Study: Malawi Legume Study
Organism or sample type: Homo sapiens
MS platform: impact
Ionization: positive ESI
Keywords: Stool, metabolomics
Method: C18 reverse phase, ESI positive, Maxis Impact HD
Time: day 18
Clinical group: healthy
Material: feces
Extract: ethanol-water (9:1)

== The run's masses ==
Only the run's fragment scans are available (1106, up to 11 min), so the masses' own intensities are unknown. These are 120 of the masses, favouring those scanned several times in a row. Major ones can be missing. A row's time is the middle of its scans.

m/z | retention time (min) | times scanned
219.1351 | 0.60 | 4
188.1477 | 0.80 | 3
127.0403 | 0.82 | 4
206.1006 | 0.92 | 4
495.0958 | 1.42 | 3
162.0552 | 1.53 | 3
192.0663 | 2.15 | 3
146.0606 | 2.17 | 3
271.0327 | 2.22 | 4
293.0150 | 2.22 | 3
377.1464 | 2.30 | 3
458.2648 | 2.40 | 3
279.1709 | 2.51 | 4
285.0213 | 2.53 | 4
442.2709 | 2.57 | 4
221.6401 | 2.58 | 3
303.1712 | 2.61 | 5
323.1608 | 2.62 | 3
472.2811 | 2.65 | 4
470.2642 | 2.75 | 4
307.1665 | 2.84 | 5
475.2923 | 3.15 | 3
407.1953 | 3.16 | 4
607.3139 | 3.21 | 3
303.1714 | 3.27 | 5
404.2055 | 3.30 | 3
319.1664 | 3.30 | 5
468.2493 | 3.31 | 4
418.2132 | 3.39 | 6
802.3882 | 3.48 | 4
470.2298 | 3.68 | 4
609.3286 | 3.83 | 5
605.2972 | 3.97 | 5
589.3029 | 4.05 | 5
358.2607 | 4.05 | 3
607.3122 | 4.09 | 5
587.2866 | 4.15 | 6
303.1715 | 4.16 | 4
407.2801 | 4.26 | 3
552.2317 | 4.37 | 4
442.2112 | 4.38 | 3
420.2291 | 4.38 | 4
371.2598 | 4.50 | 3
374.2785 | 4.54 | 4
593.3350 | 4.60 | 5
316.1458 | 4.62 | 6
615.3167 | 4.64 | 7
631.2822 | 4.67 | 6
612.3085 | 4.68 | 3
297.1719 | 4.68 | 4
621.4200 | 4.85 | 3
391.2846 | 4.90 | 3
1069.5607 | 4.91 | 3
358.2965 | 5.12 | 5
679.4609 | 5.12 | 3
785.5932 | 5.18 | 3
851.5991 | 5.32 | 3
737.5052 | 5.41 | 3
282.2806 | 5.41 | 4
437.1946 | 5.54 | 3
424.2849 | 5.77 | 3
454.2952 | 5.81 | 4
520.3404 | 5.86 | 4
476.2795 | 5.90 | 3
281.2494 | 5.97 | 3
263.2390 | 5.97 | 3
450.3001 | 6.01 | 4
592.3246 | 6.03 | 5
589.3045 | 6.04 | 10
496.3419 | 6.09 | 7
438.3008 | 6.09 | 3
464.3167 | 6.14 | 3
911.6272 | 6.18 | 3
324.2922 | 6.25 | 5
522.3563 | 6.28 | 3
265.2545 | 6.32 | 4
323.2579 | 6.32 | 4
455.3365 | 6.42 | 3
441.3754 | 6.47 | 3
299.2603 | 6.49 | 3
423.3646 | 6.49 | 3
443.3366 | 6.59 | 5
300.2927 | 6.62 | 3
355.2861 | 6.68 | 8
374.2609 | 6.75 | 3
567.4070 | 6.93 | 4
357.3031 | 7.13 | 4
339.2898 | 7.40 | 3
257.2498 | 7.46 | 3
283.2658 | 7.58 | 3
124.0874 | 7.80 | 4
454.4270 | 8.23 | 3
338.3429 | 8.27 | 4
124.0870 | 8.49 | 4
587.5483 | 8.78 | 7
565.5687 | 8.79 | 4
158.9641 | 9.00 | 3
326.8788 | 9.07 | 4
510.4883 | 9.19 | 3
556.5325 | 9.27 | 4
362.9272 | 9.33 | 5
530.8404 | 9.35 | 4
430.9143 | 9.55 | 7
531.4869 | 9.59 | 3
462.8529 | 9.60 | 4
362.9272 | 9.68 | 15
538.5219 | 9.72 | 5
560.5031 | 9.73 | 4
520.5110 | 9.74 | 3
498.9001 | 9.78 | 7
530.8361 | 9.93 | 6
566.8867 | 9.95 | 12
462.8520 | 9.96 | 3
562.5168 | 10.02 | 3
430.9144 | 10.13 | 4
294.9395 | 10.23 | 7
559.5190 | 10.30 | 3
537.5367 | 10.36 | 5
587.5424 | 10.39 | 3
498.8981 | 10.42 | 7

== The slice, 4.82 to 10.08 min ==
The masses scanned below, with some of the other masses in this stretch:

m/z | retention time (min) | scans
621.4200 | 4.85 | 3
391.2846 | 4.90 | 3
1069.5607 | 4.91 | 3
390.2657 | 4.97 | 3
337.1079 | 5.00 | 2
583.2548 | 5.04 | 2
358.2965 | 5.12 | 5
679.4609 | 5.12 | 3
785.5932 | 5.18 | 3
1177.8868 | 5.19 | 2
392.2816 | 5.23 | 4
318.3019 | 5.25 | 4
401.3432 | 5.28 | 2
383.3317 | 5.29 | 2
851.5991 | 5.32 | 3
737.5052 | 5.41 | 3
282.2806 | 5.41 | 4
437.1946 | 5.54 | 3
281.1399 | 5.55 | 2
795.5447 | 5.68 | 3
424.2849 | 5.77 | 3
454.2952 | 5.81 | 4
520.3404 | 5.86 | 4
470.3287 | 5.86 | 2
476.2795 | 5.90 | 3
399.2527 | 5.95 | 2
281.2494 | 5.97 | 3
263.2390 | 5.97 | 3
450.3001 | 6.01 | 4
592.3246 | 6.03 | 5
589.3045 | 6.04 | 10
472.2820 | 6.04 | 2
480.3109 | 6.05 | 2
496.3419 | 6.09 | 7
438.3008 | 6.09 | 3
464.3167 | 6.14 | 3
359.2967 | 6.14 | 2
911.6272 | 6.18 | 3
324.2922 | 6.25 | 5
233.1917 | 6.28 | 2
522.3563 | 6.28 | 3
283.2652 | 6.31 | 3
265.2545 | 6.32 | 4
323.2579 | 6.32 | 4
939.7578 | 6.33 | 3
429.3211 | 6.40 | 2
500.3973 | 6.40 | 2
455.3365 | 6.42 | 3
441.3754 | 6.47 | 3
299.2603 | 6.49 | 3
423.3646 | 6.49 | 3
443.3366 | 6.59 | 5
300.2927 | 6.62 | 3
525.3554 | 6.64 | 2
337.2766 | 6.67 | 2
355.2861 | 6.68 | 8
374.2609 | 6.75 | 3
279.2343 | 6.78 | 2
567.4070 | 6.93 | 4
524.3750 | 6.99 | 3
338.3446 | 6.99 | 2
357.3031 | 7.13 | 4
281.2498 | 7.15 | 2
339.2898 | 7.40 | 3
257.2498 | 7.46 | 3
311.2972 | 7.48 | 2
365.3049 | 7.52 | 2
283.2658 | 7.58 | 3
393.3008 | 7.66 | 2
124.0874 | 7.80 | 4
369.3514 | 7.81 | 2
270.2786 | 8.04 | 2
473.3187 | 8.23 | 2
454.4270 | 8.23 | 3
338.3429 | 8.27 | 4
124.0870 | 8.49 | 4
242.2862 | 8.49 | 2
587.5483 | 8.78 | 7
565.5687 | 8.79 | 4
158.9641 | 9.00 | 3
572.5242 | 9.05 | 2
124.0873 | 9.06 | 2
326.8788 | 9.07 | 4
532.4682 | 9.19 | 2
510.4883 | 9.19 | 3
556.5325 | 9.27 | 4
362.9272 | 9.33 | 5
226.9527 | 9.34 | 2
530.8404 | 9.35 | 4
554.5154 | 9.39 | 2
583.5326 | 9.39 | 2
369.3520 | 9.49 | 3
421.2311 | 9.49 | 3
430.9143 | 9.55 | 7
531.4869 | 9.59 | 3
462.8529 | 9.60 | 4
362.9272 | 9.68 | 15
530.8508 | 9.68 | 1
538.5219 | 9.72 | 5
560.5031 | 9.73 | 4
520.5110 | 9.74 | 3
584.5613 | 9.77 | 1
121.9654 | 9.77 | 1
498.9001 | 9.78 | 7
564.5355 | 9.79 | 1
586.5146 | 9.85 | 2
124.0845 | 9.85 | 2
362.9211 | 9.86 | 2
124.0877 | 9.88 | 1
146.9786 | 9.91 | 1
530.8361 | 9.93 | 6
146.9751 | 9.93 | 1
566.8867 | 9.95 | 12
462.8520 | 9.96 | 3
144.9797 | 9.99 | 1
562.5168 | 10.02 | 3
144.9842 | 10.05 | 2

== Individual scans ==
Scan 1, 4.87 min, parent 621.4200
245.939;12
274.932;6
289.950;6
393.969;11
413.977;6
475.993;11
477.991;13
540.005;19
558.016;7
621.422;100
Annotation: Best ion formula, uncertain: C30H62NaO11+. This ion alone may not settle the call.

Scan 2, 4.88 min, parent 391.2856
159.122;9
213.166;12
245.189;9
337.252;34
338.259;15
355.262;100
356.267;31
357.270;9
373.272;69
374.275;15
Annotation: Losses from the precursor: 3 H2O to 337.252. Ion formula C24H39O4+; adduct and structure open. This scan alone may not settle the call.
Chance of each structure:
- 3a,7k-chenodeoxy-cholic-acid, CC(CCC(=O)O)C1CCC2C3C(=O)CC4CC(O)CCC4(C)C3CCC12C as [M+H]+: 0.12
- 1alpha-Hydroxy-3-oxo-5beta-cholan-24-oic Acid, CC(CCC(=O)O)C1CCC2C3CCC4CC(=O)CC(O)C4(C)C3CCC12C as [M+H]+: 0.06
- 3beta-Hydroxy-11-oxo-5beta-cholan-24-oic Acid, CC(CCC(=O)O)C1CCC2C3CCC4CC(O)CCC4(C)C3C(=O)CC12C as [M+H]+: 0.05
- CC(CCC(=O)O)C1CCC2C3C(O)CC4CC(O)CCC4(C)C3C(O)CC12C as [M+H-H2O]+: 0.04
- 6beta-Hydroxy-3-oxo-5beta-cholan-24-oic Acid, CC(CCC(=O)O)C1CCC2C3CC(O)C4CC(=O)CCC4(C)C3CCC12C as [M+H]+: 0.04
- none of these: 0.69

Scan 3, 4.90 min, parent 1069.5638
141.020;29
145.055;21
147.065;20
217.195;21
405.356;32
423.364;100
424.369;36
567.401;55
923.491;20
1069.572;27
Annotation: [M+H]+ of C54H84O21; probably Soyasaponin bg, CC1=C(O)C(=O)CC(OC2CC(C)(C)CC3C4=CCC5C6(C)CCC(OC7OC(C(=O)O)C(O)C(O)C7OC7OC(CO)C(O)C(O)C7OC7OC(C)C(O)C(O)C7O)C(C)(CO)C6CCC5(C)C4(C)CCC23C)O1 or a near isomer.
Chance of each structure for C54H84O21 [M+H]+:
- Soyasaponin bg, CC1=C(O)C(=O)CC(OC2CC(C)(C)CC3C4=CCC5C6(C)CCC(OC7OC(C(=O)O)C(O)C(O)C7OC7OC(CO)C(O)C(O)C7OC7OC(C)C(O)C(O)C7O)C(C)(CO)C6CCC5(C)C4(C)CCC23C)O1: 0.45
- none of these: 0.55

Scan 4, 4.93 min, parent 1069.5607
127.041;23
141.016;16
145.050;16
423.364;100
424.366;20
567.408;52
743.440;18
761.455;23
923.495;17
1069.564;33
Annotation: Assigned product ions: 923.495 C48H75O17+, 761.455 C35H69O17+, 423.364 C30H47O+. [M+H]+ of C54H84O21; a weak lead is Soyasaponin bg, CC1=C(O)C(=O)CC(OC2CC(C)(C)CC3C4=CCC5C6(C)CCC(OC7OC(C(=O)O)C(O)C(O)C7OC7OC(CO)C(O)C(O)C7OC7OC(C)C(O)C(O)C7O)C(C)(CO)C6CCC5(C)C4(C)CCC23C)O1 or something close to it.

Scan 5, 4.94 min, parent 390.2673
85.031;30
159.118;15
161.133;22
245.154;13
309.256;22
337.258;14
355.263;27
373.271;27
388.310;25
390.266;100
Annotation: Best ion formula, uncertain: C23H36NO4+. This scan alone may not settle the call.

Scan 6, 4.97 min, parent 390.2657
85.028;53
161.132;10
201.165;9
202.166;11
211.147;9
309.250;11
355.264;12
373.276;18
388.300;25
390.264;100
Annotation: Fragment formulas: 211.147 C16H19+, 201.165 C15H21+, 161.132 C12H17+, 85.028 C4H5O2+. Best ion formula, uncertain: C23H36NO4+.

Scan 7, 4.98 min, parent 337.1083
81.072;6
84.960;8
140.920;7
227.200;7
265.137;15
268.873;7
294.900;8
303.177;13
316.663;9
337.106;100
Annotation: Best ion formula, uncertain: C20H17O5+. This scan alone may not settle the call.

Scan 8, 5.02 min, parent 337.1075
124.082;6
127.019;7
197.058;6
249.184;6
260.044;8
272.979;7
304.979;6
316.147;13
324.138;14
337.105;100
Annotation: Best ion formula, uncertain: C20H17O5+. This scan alone may not settle the call.

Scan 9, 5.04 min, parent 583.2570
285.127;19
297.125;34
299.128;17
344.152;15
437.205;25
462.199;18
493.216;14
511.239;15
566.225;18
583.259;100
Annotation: Best ion formula, uncertain: C33H35N4O6+.

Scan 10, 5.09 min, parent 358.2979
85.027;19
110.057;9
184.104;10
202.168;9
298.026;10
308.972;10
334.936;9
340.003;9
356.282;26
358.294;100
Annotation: Best ion formula, uncertain: C20H40NO4+. This scan alone may not settle the call.

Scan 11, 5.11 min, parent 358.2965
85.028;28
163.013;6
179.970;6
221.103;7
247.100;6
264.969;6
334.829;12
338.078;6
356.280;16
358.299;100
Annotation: Not annotated.

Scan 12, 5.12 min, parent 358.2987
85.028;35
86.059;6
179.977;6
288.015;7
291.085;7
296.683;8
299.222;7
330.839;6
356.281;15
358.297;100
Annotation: Best ion formula, uncertain: C20H40NO4+. This scan alone may not settle the call.

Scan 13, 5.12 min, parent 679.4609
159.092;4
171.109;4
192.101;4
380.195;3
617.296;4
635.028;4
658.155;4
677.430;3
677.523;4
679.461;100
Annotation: Best ion formula, uncertain: C33H68NaO12+. This ion alone may not settle the call.

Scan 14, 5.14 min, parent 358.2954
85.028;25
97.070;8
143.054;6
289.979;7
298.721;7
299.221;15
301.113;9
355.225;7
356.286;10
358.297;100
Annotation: Losses from the precursor: C3H9N to 299.221. Best ion formula, uncertain: C20H40NO4+.

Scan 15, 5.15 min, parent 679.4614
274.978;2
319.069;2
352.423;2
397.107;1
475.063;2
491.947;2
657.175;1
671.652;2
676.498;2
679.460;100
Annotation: Best ion formula, uncertain: C33H68NaO12+. This ion alone may not settle the call.

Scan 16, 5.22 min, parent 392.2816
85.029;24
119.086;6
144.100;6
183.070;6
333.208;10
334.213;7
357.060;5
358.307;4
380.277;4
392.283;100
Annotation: Losses from the precursor: C3H9N to 333.208. Assigned product ions: 333.208 C20H29O4+, 119.086 C9H11+, 85.029 C4H5O2+. Best ion formula, uncertain: C23H38NO4+.

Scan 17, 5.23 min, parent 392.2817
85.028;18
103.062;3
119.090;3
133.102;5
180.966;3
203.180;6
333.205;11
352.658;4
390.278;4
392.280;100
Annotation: Best ion formula, uncertain: C23H38NO4+.

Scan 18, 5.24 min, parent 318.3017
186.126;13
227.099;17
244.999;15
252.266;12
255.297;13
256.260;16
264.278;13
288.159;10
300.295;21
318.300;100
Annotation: Best ion formula, uncertain: C18H40NO3+.

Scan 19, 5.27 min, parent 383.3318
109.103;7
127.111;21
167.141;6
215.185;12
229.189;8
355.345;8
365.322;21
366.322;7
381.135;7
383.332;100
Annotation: Losses from the precursor: H2O to 365.322. Assigned ions: 365.322 C27H41+, 127.111 C8H15O+. Best ion formula, uncertain: C27H43O+.

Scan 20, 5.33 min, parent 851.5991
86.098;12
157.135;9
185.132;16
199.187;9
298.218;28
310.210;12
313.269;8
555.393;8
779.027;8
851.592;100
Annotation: Small ions: 157.135 C8H17N2O+, 86.098 C5H12N+.

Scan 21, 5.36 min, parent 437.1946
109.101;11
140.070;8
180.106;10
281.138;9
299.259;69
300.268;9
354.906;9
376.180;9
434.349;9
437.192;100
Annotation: Best ion formula, uncertain: C24H30NaO6+. This scan alone may not settle the call.

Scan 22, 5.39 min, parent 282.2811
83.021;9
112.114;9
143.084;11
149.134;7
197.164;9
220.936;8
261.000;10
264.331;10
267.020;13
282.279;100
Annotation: Best ion formula, uncertain: C18H36NO+. This scan alone may not settle the call.

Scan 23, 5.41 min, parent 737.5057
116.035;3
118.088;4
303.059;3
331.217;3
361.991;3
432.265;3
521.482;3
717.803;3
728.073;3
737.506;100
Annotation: Ion formula C36H74NaO13+; adduct and structure open. This ion alone may not settle the call.

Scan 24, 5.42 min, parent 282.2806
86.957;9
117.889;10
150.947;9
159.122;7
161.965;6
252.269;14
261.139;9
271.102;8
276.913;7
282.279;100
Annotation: Losses from the precursor: CH2O to 252.269. Ion formula C18H36NO+; adduct and structure open. This scan alone may not settle the call.

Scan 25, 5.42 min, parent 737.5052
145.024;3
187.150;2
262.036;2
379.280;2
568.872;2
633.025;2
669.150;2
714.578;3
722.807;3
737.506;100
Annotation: Ion formula C36H74NaO13+; adduct and structure open. This ion alone may not settle the call.

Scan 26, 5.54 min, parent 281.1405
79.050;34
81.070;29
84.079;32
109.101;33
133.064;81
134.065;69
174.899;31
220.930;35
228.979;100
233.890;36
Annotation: Small ions: 109.101 C8H13+, 81.070 C6H9+.

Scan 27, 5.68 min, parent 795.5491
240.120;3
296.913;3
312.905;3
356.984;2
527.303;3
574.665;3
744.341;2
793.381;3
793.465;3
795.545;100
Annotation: Best ion formula, uncertain: C39H80NaO14+. This ion alone may not settle the call.

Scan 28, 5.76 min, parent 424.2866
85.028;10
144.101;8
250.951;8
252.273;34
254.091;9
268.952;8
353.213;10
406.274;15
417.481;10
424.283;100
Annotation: Losses from the precursor: H2O to 406.274. Small ions: 85.028 C4H5O2+.

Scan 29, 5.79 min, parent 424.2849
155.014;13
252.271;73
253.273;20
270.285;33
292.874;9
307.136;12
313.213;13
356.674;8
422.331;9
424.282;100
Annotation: Best ion formula, uncertain: C20H43NO6P+. This scan alone may not settle the call.

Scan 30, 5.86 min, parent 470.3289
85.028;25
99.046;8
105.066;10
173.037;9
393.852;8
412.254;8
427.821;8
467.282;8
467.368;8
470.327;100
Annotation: Best ion formula, uncertain: C29H44NO4+. This scan alone may not settle the call.

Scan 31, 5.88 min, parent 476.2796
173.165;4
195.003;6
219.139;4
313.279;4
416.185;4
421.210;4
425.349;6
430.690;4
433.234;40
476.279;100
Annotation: Best ion formula, uncertain: C23H43NO7P+. This scan alone may not settle the call.

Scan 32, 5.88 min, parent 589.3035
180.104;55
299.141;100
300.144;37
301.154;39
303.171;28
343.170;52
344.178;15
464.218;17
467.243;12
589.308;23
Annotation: Assigned product ions: 464.218 C26H30N3O5+, 344.178 C22H22N3O+, 343.170 C24H23O2+, 303.171 C17H23N2O3+, 301.154 C17H21N2O3+. Best ion formula, uncertain: C33H41N4O6+.
Chance of each structure for C33H40N4O6 [M+H]+:
- C=CC1=C(C)C(CC2=NC(=Cc3[nH]c(CC4NC(=O)C(C)=C4CC)c(C)c3CCC(=O)O)C(CCC(=O)O)=C2C)NC1=O: 0.35
- none of these: 0.65

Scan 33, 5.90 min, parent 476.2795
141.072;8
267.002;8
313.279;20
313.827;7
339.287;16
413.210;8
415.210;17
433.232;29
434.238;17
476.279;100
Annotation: Ion formula C21H44NNaO7P+; adduct and structure open. This scan alone may not settle the call.

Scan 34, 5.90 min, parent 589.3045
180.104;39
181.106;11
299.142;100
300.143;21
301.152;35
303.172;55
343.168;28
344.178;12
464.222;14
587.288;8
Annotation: [M+H]+ of C33H40N4O6; a weak lead is C=CC1=C(C)C(Cc2[nH]c(Cc3[nH]c(C=C4NC(=O)C(C)=C4CC)c(C)c3CCC(=O)O)c(CCC(=O)O)c2C)NC1=O or something close to it. Class: Tetrapyrroles and derivatives.

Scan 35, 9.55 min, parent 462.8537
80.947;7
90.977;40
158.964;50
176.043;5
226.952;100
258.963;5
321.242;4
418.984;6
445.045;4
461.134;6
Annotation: Reads as inorganic or metal-containing ion.

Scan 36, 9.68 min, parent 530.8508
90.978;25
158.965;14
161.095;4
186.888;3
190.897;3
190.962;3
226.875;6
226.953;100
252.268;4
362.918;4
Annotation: Reads as inorganic or metal-containing ion.

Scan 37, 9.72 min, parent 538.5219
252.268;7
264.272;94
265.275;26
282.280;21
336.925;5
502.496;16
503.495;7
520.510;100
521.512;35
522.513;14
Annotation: [M+H]+ of Cer 34:1;O2, C34H67NO3; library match, given at the level the spectrum supports. Only the total of carbons and double bonds is known.

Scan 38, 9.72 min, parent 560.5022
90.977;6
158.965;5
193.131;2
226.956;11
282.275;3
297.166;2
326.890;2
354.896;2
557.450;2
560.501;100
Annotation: Elutes with scan 37, and the two masses fit one molecule, C34H67NO3, as [M+H]+ there and [M+Na]+ here. Going by this scan only: Best ion formula, uncertain: C36H66NO3+. This scan alone may not settle the call.

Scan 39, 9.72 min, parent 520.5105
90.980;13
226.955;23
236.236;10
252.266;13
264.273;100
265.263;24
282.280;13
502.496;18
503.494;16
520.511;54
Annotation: Appears at about the same time as scan 37, and the two masses fit one molecule, C34H67NO3, as [M+H]+ there and [M+H-H2O]+ here. That would make the ion C34H66NO2+.

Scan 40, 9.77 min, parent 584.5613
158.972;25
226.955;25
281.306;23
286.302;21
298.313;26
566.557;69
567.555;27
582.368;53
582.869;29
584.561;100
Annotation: Best ion formula, uncertain: C36H74NO4+. Much of the strong signal is not assigned to this ion.

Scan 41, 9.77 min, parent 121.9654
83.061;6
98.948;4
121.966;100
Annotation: Reads as inorganic or metal-containing ion. This scan alone may not settle the call.

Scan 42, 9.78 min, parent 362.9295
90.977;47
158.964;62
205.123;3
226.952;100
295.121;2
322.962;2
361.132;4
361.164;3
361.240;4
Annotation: Reads as salt cluster ion.

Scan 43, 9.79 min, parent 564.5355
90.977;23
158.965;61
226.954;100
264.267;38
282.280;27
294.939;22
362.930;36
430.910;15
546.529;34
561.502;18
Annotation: ceramide; Cer 18:1;O2/18:1; C36H69NO3; [M+H]+.

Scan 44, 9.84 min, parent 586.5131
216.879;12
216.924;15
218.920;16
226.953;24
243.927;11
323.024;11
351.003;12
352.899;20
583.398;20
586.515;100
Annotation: Comes out with scan 43, and together they fit one molecule, C36H69NO3, as [M+H]+ there and [M+Na]+ here. That would make the ion C36H69NNaO3+.

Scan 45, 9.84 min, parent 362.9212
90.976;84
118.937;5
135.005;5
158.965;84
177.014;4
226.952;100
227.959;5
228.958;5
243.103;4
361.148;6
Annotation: Reads as inorganic or metal-containing ion.

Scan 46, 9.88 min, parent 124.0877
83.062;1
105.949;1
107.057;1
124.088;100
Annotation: Best ion formula, uncertain: C6H10N3+.

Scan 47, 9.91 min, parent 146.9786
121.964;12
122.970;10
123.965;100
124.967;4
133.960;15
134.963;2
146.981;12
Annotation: Reads as inorganic or metal-containing ion.

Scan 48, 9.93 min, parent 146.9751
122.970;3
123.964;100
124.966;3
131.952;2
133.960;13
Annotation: Reads as inorganic or metal-containing ion.

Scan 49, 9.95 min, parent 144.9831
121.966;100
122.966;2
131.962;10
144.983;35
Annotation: Best ion formula, uncertain: C5H2N2NaS+. The call may need more than this one scan. Much of the strong signal is not assigned to this ion.

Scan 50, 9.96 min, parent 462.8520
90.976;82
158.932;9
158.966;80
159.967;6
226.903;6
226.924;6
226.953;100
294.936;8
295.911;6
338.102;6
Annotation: Reads as inorganic or metal-containing ion.

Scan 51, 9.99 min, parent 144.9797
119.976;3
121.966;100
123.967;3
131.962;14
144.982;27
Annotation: Reads as inorganic or metal-containing ion. This scan alone may not settle the call.

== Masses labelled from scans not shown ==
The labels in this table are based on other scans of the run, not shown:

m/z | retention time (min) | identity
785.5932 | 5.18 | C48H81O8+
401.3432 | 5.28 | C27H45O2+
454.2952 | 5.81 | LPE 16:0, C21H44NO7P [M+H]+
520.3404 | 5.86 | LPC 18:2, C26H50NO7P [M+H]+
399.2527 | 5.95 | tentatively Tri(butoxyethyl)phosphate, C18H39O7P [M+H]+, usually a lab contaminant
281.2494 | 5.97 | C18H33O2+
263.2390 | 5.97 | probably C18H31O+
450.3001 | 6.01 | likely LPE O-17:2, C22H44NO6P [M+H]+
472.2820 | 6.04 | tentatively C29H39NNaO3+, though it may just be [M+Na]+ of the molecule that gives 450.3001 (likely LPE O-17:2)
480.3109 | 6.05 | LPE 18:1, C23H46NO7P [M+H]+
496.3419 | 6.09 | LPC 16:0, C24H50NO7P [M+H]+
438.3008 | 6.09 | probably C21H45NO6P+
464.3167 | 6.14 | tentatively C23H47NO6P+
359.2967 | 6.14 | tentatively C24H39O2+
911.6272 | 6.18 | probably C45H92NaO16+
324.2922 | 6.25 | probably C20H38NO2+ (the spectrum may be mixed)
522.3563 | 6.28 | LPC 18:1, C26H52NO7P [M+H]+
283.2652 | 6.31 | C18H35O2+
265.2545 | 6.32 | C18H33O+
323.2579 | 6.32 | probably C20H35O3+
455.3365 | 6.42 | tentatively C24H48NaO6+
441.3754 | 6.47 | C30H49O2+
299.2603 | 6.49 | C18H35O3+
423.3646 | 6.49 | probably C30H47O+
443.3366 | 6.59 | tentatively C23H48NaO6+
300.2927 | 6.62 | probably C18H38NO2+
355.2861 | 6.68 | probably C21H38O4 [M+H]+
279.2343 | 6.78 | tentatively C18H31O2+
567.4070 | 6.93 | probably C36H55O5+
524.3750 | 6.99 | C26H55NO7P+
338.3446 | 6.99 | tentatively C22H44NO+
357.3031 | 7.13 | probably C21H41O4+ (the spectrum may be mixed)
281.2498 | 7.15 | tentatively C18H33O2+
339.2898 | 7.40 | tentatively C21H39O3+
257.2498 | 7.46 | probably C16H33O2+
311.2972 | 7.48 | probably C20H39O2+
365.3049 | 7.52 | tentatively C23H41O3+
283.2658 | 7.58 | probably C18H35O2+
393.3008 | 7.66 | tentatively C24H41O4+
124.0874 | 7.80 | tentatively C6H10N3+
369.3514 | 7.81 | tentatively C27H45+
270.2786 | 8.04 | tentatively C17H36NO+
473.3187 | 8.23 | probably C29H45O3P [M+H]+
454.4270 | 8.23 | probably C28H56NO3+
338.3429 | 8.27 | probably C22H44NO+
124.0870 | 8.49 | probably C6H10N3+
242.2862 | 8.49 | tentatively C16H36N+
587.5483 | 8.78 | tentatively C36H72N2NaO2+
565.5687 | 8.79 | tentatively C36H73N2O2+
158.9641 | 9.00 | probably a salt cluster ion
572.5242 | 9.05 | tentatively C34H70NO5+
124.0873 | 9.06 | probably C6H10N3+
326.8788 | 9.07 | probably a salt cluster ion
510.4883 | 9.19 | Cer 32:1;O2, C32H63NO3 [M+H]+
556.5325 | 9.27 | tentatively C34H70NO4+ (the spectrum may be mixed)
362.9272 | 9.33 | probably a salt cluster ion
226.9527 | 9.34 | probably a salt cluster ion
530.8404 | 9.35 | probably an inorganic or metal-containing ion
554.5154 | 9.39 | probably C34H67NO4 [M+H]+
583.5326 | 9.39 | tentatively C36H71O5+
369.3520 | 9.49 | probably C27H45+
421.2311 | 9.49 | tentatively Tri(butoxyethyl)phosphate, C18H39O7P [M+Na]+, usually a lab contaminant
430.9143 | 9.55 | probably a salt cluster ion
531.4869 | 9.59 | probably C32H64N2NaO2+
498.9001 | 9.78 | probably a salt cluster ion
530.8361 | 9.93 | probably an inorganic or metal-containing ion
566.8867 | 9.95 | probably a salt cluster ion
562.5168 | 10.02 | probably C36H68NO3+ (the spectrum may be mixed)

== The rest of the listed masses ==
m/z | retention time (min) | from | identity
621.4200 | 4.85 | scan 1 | tentatively C30H62NaO11+
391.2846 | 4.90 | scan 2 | probably C24H39O4+
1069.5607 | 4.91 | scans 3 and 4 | likely Soyasaponin bg or an isomer, C54H84O21 [M+H]+
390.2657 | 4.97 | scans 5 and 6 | tentatively C23H36NO4+
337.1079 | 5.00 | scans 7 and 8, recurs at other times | tentatively C20H17O5+ (perhaps background, or a peak's tail)
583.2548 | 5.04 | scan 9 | tentatively C33H35N4O6+
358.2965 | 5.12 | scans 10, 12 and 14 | tentatively C20H40NO4+
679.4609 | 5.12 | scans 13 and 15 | tentatively C33H68NaO12+
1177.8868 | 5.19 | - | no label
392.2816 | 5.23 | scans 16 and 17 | tentatively C23H38NO4+
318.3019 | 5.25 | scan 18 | tentatively C18H40NO3+
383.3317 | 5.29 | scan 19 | tentatively C27H43O+
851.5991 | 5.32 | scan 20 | no label
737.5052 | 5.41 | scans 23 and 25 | probably C36H74NaO13+
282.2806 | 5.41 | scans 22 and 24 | tentatively C18H36NO+
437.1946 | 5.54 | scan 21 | tentatively C24H30NaO6+
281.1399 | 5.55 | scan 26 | no label
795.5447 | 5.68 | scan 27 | tentatively C39H80NaO14+
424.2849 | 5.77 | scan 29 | tentatively C20H43NO6P+
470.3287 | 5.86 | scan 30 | tentatively C29H44NO4+
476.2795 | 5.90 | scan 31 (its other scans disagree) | tentatively C23H43NO7P+
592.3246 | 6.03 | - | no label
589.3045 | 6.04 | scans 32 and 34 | tentatively C=CC1=C(C)C(Cc2[nH]c(Cc3[nH]c(C=C4NC(=O)C(C)=C4CC)c(C)c3CCC(=O)O)c(CCC(=O)O)c2C)NC1=O or an isomer, C33H40N4O6 [M+H]+
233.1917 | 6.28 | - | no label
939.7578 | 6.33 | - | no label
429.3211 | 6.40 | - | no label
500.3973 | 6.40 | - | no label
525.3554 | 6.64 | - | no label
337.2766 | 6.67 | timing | probably [M+H-H2O]+ of the molecule that gives 355.2861 (C21H38O4)
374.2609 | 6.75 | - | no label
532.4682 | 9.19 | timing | probably [M+Na]+ of the molecule that gives 510.4883 (Cer 32:1;O2)
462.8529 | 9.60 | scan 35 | probably an inorganic or metal-containing ion
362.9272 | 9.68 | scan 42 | probably a salt cluster ion
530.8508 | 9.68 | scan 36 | probably an inorganic or metal-containing ion
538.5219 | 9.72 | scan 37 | putatively Cer 34:1;O2, C34H67NO3 [M+H]+
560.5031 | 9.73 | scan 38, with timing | tentatively C36H66NO3+, though it may just be [M+Na]+ of the molecule that gives 538.5219 (putatively Cer 34:1;O2)
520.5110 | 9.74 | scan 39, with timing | probably [M+H-H2O]+ of the molecule that gives 538.5219 (putatively Cer 34:1;O2)
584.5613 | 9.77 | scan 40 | tentatively C36H74NO4+ (the spectrum may be mixed)
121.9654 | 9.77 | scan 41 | probably an inorganic or metal-containing ion
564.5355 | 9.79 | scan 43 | Cer 18:1;O2/18:1, C36H69NO3 [M+H]+
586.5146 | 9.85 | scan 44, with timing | probably [M+Na]+ of the molecule that gives 564.5355 (Cer 18:1;O2/18:1)
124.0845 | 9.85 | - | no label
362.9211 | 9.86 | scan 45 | probably an inorganic or metal-containing ion
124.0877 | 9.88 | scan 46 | tentatively C6H10N3+
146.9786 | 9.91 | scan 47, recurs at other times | probably an inorganic or metal-containing ion (perhaps background, or a peak's tail)
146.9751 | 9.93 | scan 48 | probably an inorganic or metal-containing ion
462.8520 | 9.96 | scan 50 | probably an inorganic or metal-containing ion
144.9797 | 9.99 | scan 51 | probably an inorganic or metal-containing ion
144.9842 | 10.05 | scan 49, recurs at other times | tentatively C5H2N2NaS+ (the spectrum may be mixed) (perhaps background, or a peak's tail)

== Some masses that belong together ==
- At 6.68 min, 2 masses probably come from one molecule, C21H38O4: 355.2861 [M+H]+ and 337.2766 [M+H-H2O]+.
- At 9.19 min, 2 masses probably come from one molecule, Cer 32:1;O2 (C32H63NO3): 510.4883 [M+H]+ and 532.4682 [M+Na]+.
- At 9.72 min, 2 masses probably come from one molecule, putatively Cer 34:1;O2 (C34H67NO3): 538.5219 [M+H]+ and 520.5110 [M+H-H2O]+.
- At 9.79 min, 2 masses probably come from one molecule, Cer 18:1;O2/18:1 (C36H69NO3): 564.5355 [M+H]+ and 586.5146 [M+Na]+.